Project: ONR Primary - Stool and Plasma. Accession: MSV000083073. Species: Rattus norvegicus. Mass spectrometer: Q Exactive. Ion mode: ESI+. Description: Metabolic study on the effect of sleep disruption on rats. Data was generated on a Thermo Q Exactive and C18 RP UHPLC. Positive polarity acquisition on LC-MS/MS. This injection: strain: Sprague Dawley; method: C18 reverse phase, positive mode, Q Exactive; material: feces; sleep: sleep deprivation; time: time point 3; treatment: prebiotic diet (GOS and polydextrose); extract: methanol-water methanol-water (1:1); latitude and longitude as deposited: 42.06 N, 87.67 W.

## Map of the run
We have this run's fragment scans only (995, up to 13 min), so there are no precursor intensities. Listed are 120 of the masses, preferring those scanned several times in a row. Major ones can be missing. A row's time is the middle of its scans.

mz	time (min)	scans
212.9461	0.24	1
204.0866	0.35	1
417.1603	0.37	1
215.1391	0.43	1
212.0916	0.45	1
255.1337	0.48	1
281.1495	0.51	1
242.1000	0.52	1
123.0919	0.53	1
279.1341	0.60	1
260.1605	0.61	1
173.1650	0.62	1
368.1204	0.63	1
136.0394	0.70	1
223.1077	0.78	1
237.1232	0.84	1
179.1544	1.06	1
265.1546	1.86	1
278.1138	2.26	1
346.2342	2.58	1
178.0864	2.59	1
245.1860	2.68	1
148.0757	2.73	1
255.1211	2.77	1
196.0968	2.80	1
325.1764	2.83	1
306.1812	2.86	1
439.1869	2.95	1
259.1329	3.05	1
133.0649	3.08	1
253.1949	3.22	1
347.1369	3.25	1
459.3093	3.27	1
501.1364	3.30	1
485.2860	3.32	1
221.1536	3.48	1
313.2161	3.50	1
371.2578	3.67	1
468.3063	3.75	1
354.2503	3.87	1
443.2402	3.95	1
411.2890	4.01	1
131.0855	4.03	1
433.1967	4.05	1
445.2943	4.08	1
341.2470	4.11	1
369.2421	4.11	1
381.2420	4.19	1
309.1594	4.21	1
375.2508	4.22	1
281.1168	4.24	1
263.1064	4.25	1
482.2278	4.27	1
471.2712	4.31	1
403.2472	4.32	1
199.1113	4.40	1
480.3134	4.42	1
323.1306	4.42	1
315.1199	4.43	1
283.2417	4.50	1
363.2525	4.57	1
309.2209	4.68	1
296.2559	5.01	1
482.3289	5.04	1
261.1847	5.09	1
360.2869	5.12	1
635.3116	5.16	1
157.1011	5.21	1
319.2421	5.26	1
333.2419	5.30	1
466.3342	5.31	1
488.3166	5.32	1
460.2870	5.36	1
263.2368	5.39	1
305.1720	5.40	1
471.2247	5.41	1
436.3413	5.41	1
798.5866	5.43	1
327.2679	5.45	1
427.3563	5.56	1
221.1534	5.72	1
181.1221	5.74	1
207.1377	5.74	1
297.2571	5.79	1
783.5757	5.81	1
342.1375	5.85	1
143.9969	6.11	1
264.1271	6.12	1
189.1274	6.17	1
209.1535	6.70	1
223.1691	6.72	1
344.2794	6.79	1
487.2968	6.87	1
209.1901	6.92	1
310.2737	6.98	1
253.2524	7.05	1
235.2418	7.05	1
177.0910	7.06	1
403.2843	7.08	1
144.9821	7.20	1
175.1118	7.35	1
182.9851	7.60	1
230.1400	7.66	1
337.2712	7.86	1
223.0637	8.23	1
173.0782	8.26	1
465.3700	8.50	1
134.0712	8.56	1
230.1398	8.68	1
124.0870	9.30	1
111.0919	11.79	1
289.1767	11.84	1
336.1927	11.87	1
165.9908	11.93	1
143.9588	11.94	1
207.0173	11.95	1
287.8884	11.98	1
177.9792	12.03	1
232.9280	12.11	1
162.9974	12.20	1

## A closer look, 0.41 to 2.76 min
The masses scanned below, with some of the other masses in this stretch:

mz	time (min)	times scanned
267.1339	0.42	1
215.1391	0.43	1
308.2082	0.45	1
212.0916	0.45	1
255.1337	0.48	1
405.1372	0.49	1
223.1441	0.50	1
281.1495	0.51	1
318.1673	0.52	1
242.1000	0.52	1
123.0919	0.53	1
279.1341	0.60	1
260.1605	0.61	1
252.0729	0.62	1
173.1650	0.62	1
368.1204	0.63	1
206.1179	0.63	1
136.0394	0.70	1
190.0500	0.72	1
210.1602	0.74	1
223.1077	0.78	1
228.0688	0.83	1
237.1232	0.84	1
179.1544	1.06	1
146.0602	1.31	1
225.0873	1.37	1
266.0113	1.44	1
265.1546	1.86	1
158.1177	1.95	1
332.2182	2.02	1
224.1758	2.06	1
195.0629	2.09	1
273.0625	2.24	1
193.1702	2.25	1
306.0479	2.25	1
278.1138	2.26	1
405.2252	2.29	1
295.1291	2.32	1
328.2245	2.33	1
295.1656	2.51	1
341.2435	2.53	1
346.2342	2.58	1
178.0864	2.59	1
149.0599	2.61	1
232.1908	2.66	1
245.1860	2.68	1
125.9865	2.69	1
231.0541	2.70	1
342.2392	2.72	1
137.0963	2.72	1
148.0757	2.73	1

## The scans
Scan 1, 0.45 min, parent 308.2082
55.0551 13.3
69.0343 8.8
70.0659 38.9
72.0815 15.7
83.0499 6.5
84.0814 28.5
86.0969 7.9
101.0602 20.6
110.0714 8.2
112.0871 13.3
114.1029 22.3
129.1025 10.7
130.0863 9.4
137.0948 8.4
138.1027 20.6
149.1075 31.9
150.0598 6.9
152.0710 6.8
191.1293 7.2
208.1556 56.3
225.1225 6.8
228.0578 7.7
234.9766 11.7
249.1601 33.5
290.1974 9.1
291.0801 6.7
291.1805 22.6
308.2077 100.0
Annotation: Level 4: C15H25N5O2 | [M+H]+.
Peaks:
- 308.2077 = C15H26N5O2+ (precursor)
- 291.1805 = C15H23N4O2+ (loss of NH3)
- 290.1974 = C15H24N5O+ (loss of H2O)
- 249.1601 = C14H21N2O2+ (loss of CH5N3)
- 225.1225 = C9H15N5O2+•
- 208.1556 = C10H18N5+
- 191.1293 = C10H15N4+
- 152.0710 = C8H10NO2+
- 149.1075 = C9H13N2+
- 138.1027 = C7H12N3+
- 137.0948 = C7H11N3+•
- 130.0863 = C6H12NO2+
- 129.1025 = C6H13N2O+
- 114.1029 = C5H12N3+
- 112.0871 = C5H10N3+
- 110.0714 = C5H8N3+
- 101.0602 = C5H9O2+
- 86.0969 = C5H12N+
- 84.0814 = C5H10N+
- 83.0499 = C5H7O+
- 72.0815 = C4H10N+
- 70.0659 = C4H8N+
- 69.0343 = C4H5O+
- 55.0551 = C4H7+

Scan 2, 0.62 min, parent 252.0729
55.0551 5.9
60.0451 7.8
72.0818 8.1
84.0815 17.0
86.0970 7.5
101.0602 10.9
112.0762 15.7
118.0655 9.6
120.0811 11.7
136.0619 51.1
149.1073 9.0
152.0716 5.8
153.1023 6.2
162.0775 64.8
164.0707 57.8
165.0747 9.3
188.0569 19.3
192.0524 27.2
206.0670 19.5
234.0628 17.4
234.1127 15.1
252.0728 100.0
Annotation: Ion C9H10N5O4+, likely [M+H]+ of C9H9N5O4; structure open.
Peaks:
- 252.0728 = C9H10N5O4+ (precursor)
- 234.0628 = C9H8N5O3+ (loss of H2O)
- 206.0670 = C8H8N5O2+ (loss of CH2O2)
- 192.0524 = C7H6N5O2+ (loss of C2H4O2)
- 188.0569 = C8H6N5O+ (loss of CH2O2 + H2O)
- 162.0775 = C7H8N5+ (loss of C2H2O4)
- 136.0619 = C5H6N5+
- 112.0762 = C6H10NO+
- 60.0451 = C2H6NO+
- 55.0551 = C4H7+
Ranked candidates for C9H9N5O4 [M+H]+:
- 2-(9H-purin-6-ylamino)butanedioic acid, O=C(O)CC(Nc1ncnc2[nH]cnc12)C(=O)O (0.52)
- O=C(O)CC(N=c1ncnc2[nH][nH]cc1-2)C(=O)O (in silico) (0.05)
- other (0.43)

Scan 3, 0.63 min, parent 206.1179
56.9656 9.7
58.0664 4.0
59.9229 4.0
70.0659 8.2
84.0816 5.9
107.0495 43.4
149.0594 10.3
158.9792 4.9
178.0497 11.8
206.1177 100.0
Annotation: Ion formula C12H16NO2+; adduct and structure open.
Peaks:
- 206.1177 = C12H16NO2+ (precursor)
- 149.0594 = C9H9O2+ (loss of C3H7N)
- 107.0495 = C7H7O+ (loss of C5H9NO)
- 84.0816 = C5H10N+
- 70.0659 = C4H8N+
Ranked candidates:
- N-cyclopropyl-3-(4-hydroxyphenyl)propanamide, O=C(CCc1ccc(O)cc1)NC1CC1 as [M+H]+ (0.43)
- O=C(CCc1ccc(O)cc1)NCCCO as [M+H-H2O]+ (in silico) (0.03)
- other (0.54)

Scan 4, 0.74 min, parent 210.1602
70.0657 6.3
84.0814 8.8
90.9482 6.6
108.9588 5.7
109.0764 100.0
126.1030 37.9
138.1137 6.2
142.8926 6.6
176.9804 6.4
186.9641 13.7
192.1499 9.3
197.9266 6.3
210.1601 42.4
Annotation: Ion C11H20N3O+, likely [M+H]+ of C11H19N3O; structure open.
Peaks:
- 210.1601 = C11H20N3O+ (precursor)
- 192.1499 = C11H18N3+ (loss of H2O)
- 126.1030 = C6H12N3+ (loss of C5H8O)
- 109.0764 = C6H9N2+
- 84.0814 = C5H10N+
- 70.0657 = C4H8N+

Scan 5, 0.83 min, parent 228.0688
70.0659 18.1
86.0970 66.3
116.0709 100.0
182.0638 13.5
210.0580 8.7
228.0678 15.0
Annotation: Ion C10H14NO3S+, likely [M+H]+ of C10H13NO3S; structure open.
Peaks:
- 228.0678 = C10H14NO3S+ (precursor)
- 210.0580 = C10H12NO2S+ (loss of H2O)
- 182.0638 = C9H12NOS+ (loss of CH2O2)
- 116.0709 = C5H10NO2+
- 70.0659 = C4H8N+
Ranked candidates for C10H13NO3S [M+H]+:
- O=C(O)C1CCCN1C(=O)C1CC=CS1 (in silico) (0.18)
- other (0.82)

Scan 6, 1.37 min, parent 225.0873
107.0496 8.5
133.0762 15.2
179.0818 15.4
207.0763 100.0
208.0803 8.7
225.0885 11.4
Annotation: Ion C10H13N2O4+, likely [M+H]+ of C10H12N2O4; structure open.
Peaks:
- 225.0885 = C10H13N2O4+ (precursor)
- 207.0763 = C10H11N2O3+ (loss of H2O)
- 179.0818 = C9H11N2O2+ (loss of CH2O2)
- 133.0762 = C8H9N2+ (loss of C2H4O4)
- 107.0496 = C7H7O+
Ranked candidates for C10H12N2O4 [M+H]+:
- 3-[5-(2-carboxyethyl)pyrazin-2-yl]propanoic acid, O=C(O)CCc1cnc(CCC(=O)O)cn1 (0.28)
- other (0.72)

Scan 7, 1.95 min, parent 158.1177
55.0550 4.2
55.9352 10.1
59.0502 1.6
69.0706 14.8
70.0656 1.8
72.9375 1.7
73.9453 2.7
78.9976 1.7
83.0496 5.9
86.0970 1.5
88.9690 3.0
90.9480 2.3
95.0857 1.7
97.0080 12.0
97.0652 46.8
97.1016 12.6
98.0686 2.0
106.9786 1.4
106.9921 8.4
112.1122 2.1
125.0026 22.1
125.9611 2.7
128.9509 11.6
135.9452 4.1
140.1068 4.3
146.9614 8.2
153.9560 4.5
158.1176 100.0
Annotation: Ion formula C8H16NO2+; adduct and structure open.
Peaks:
- 158.1176 = C8H16NO2+ (precursor)
- 140.1068 = C8H14NO+ (loss of H2O)
- 112.1122 = C7H14N+ (loss of CH2O2)
- 97.1016 = C7H13+ (loss of CH3NO2)
- 97.0652 = C6H9O+ (loss of C2H7NO)
- 83.0496 = C5H7O+ (loss of C3H9NO)
- 69.0706 = C5H9+ (loss of C3H7NO2)
- 55.0550 = C4H7+

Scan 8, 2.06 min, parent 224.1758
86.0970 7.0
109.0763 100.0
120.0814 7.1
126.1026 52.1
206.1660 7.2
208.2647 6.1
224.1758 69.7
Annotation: Ion C12H22N3O+, likely [M+H]+ of C12H21N3O; structure open.
Peaks:
- 224.1758 = C12H22N3O+ (precursor)
- 206.1660 = C12H20N3+ (loss of H2O)
- 126.1026 = C6H12N3+ (loss of C6H10O)
- 120.0814 = C8H10N+
- 109.0763 = C6H9N2+
- 86.0970 = C5H12N+

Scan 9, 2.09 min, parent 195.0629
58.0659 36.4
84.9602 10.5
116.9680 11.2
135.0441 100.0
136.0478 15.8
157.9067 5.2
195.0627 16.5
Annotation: Ion formula C8H12NaO4+; adduct and structure open. Another ion of the same compound would help confirm this.
Peaks:
- 195.0627 = C8H12NaO4+ (precursor)
- 135.0441 = C8H7O2+

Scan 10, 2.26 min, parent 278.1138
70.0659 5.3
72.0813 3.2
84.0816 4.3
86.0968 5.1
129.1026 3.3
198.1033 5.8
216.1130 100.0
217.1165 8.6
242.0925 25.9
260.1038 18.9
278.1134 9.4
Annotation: Ion C13H16N3O4+, likely [M+H]+ of C13H15N3O4; structure open.
Peaks:
- 278.1134 = C13H16N3O4+ (precursor)
- 260.1038 = C13H14N3O3+ (loss of H2O)
- 242.0925 = C13H12N3O2+ (loss of 2 H2O)
- 216.1130 = C12H14N3O+ (loss of CH2O3)
- 198.1033 = C12H12N3+ (loss of CH4O4)
- 86.0968 = C5H12N+
- 84.0816 = C5H10N+
- 70.0659 = C4H8N+

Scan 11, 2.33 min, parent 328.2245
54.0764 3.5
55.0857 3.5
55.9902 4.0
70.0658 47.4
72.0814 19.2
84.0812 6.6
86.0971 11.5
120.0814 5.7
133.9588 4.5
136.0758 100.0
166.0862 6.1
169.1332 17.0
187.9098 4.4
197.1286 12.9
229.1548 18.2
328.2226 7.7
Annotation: Ion C16H30N3O4+, likely [M+H]+ of C16H29N3O4; structure open.
Peaks:
- 328.2226 = C16H30N3O4+ (precursor)
- 229.1548 = C11H21N2O3+ (loss of C5H9NO)
- 197.1286 = C10H17N2O2+
- 169.1332 = C9H17N2O+
- 166.0862 = C9H12NO2+
- 136.0758 = C8H10NO+
- 120.0814 = C8H10N+
- 86.0971 = C5H12N+
- 84.0812 = C5H10N+
- 72.0814 = C4H10N+
- 70.0658 = C4H8N+
Ranked candidates for C16H29N3O4 [M+H]+:
- Pro-Val-Ile, CCC(C)C(NC(=O)C(NC(=O)C1CCCN1)C(C)C)C(=O)O (0.08)
- Diprotin B, CC(C)CC(NC(=O)C1CCCN1C(=O)C(N)C(C)C)C(=O)O (0.05)
- other (0.87)

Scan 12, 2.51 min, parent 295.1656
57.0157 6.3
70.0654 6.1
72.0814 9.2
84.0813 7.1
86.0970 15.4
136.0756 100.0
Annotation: H-Tyr-Ile-OH, CCC(C)C(NC(=O)C(N)Cc1ccc(O)cc1)C(=O)O or a close isomer (C15H22N2O4, [M+H]+).
Peaks:
- 136.0756 = C8H10NO+
- 86.0970 = C5H12N+
- 84.0813 = C5H10N+
- 72.0814 = C4H10N+
- 70.0654 = C4H8N+
Ranked candidates for C15H22N2O4 [M+H]+:
- H-Tyr-Ile-OH, CCC(C)C(NC(=O)C(N)Cc1ccc(O)cc1)C(=O)O (0.08)
- H-Tyr-Leu-OH, CC(C)CC(NC(=O)C(N)Cc1ccc(O)cc1)C(=O)O (0.08)
- other (0.84)

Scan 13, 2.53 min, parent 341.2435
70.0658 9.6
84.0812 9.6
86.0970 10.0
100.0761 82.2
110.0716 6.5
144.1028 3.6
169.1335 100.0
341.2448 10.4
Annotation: Ion formula C18H33N2O4+; adduct and structure open.
Peaks:
- 341.2448 = C18H33N2O4+ (precursor)
- 169.1335 = C9H17N2O+
- 100.0761 = C5H10NO+
- 86.0970 = C5H12N+
- 84.0812 = C5H10N+
- 70.0658 = C4H8N+

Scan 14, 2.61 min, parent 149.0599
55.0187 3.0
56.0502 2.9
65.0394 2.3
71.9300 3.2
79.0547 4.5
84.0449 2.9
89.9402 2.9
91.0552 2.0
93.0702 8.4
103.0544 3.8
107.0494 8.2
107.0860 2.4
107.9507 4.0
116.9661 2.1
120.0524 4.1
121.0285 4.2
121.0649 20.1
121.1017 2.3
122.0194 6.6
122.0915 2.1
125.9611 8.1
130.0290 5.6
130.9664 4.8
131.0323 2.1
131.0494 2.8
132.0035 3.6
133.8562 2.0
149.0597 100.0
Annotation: Ion formula C9H9O2+; adduct and structure open.

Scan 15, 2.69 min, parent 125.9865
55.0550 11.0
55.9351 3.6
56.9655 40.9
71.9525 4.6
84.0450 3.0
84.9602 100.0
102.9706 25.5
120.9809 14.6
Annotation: Likely calcium adduct ion: CaC3H4NO2+.

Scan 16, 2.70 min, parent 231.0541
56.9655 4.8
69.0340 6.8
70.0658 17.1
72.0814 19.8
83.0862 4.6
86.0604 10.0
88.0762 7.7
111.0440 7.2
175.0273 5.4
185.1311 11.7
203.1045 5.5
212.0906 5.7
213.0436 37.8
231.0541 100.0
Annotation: Reads as metal adduct ion. This scan alone may not settle the call.

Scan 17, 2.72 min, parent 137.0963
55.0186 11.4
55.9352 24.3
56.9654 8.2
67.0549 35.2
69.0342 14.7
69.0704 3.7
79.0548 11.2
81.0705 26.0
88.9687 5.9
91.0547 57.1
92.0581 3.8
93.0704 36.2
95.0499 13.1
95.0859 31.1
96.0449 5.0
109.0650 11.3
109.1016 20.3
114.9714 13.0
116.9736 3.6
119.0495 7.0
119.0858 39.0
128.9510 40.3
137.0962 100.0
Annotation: Ion C9H13O+, likely [M+H]+ of C9H12O; structure open.
Peaks:
- 137.0962 = C9H13O+ (precursor)
- 119.0858 = C9H11+ (loss of H2O)
- 109.1016 = C8H13+ (loss of CO)
- 109.0650 = C7H9O+ (loss of C2H4)
- 95.0859 = C7H11+ (loss of C2H2O)
- 95.0499 = C6H7O+ (loss of C3H6)
- 93.0704 = C7H9+ (loss of C2H4O)
- 91.0547 = C7H7+ (loss of C2H6O)
- 81.0705 = C6H9+ (loss of C3H4O)
- 79.0548 = C6H7+ (loss of C3H6O)
- 69.0704 = C5H9+ (loss of C4H4O)
- 69.0342 = C4H5O+ (loss of C5H8)
- 67.0549 = C5H7+ (loss of C4H6O)
- 55.0186 = C3H3O+ (loss of C6H10)

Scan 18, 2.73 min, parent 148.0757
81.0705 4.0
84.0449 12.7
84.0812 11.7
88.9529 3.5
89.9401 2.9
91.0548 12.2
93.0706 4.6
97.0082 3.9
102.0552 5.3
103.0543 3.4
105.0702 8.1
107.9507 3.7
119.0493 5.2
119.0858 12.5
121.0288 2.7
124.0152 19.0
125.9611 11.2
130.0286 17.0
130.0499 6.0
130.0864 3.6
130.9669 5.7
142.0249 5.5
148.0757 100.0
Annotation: Tentative composition C9H10NO+.

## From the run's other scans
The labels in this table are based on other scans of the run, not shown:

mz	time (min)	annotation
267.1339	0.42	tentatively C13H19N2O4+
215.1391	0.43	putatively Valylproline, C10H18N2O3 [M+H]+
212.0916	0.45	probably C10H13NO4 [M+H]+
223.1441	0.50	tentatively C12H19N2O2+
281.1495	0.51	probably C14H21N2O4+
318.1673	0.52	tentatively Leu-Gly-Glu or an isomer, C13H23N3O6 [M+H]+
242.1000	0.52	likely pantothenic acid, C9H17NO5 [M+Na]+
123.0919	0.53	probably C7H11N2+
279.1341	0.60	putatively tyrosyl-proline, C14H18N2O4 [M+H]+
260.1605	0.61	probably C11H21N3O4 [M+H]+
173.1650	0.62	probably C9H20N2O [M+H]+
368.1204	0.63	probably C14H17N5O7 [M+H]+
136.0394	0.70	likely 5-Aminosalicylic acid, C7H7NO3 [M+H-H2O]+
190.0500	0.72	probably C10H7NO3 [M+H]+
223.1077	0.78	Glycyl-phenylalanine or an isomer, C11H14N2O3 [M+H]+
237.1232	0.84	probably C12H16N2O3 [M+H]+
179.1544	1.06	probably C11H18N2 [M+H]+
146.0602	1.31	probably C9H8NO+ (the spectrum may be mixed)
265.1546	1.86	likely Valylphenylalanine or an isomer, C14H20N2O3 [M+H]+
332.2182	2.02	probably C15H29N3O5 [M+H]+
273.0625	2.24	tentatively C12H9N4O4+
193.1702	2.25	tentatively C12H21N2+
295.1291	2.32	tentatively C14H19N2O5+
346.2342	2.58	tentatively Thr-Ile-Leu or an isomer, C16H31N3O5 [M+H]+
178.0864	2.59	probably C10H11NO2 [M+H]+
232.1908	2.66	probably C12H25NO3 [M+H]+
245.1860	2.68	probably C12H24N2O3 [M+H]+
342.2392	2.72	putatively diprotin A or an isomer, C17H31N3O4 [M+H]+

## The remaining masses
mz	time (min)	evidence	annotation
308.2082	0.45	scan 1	probably C15H25N5O2 [M+H]+
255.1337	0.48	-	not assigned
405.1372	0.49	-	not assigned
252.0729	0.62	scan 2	probably C9H9N5O4 [M+H]+
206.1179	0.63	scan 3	C12H16NO2+
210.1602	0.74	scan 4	probably C11H19N3O [M+H]+
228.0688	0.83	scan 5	probably C10H13NO3S [M+H]+
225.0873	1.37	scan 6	probably C10H12N2O4 [M+H]+
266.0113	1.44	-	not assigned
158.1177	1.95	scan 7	C8H16NO2+
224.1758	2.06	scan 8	probably C12H21N3O [M+H]+
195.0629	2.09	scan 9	probably C8H12NaO4+
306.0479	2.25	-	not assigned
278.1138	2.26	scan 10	probably C13H15N3O4 [M+H]+
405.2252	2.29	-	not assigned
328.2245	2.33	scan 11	probably C16H29N3O4 [M+H]+
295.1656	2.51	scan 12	H-Tyr-Ile-OH or an isomer, C15H22N2O4 [M+H]+
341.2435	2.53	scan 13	C18H33N2O4+
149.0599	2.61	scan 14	probably C9H9O2+
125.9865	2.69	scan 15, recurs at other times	probably a calcium adduct ion (perhaps background, or a peak's tail)
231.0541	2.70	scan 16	probably a metal adduct ion
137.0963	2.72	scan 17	probably C9H12O [M+H]+
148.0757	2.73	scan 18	tentatively C9H10NO+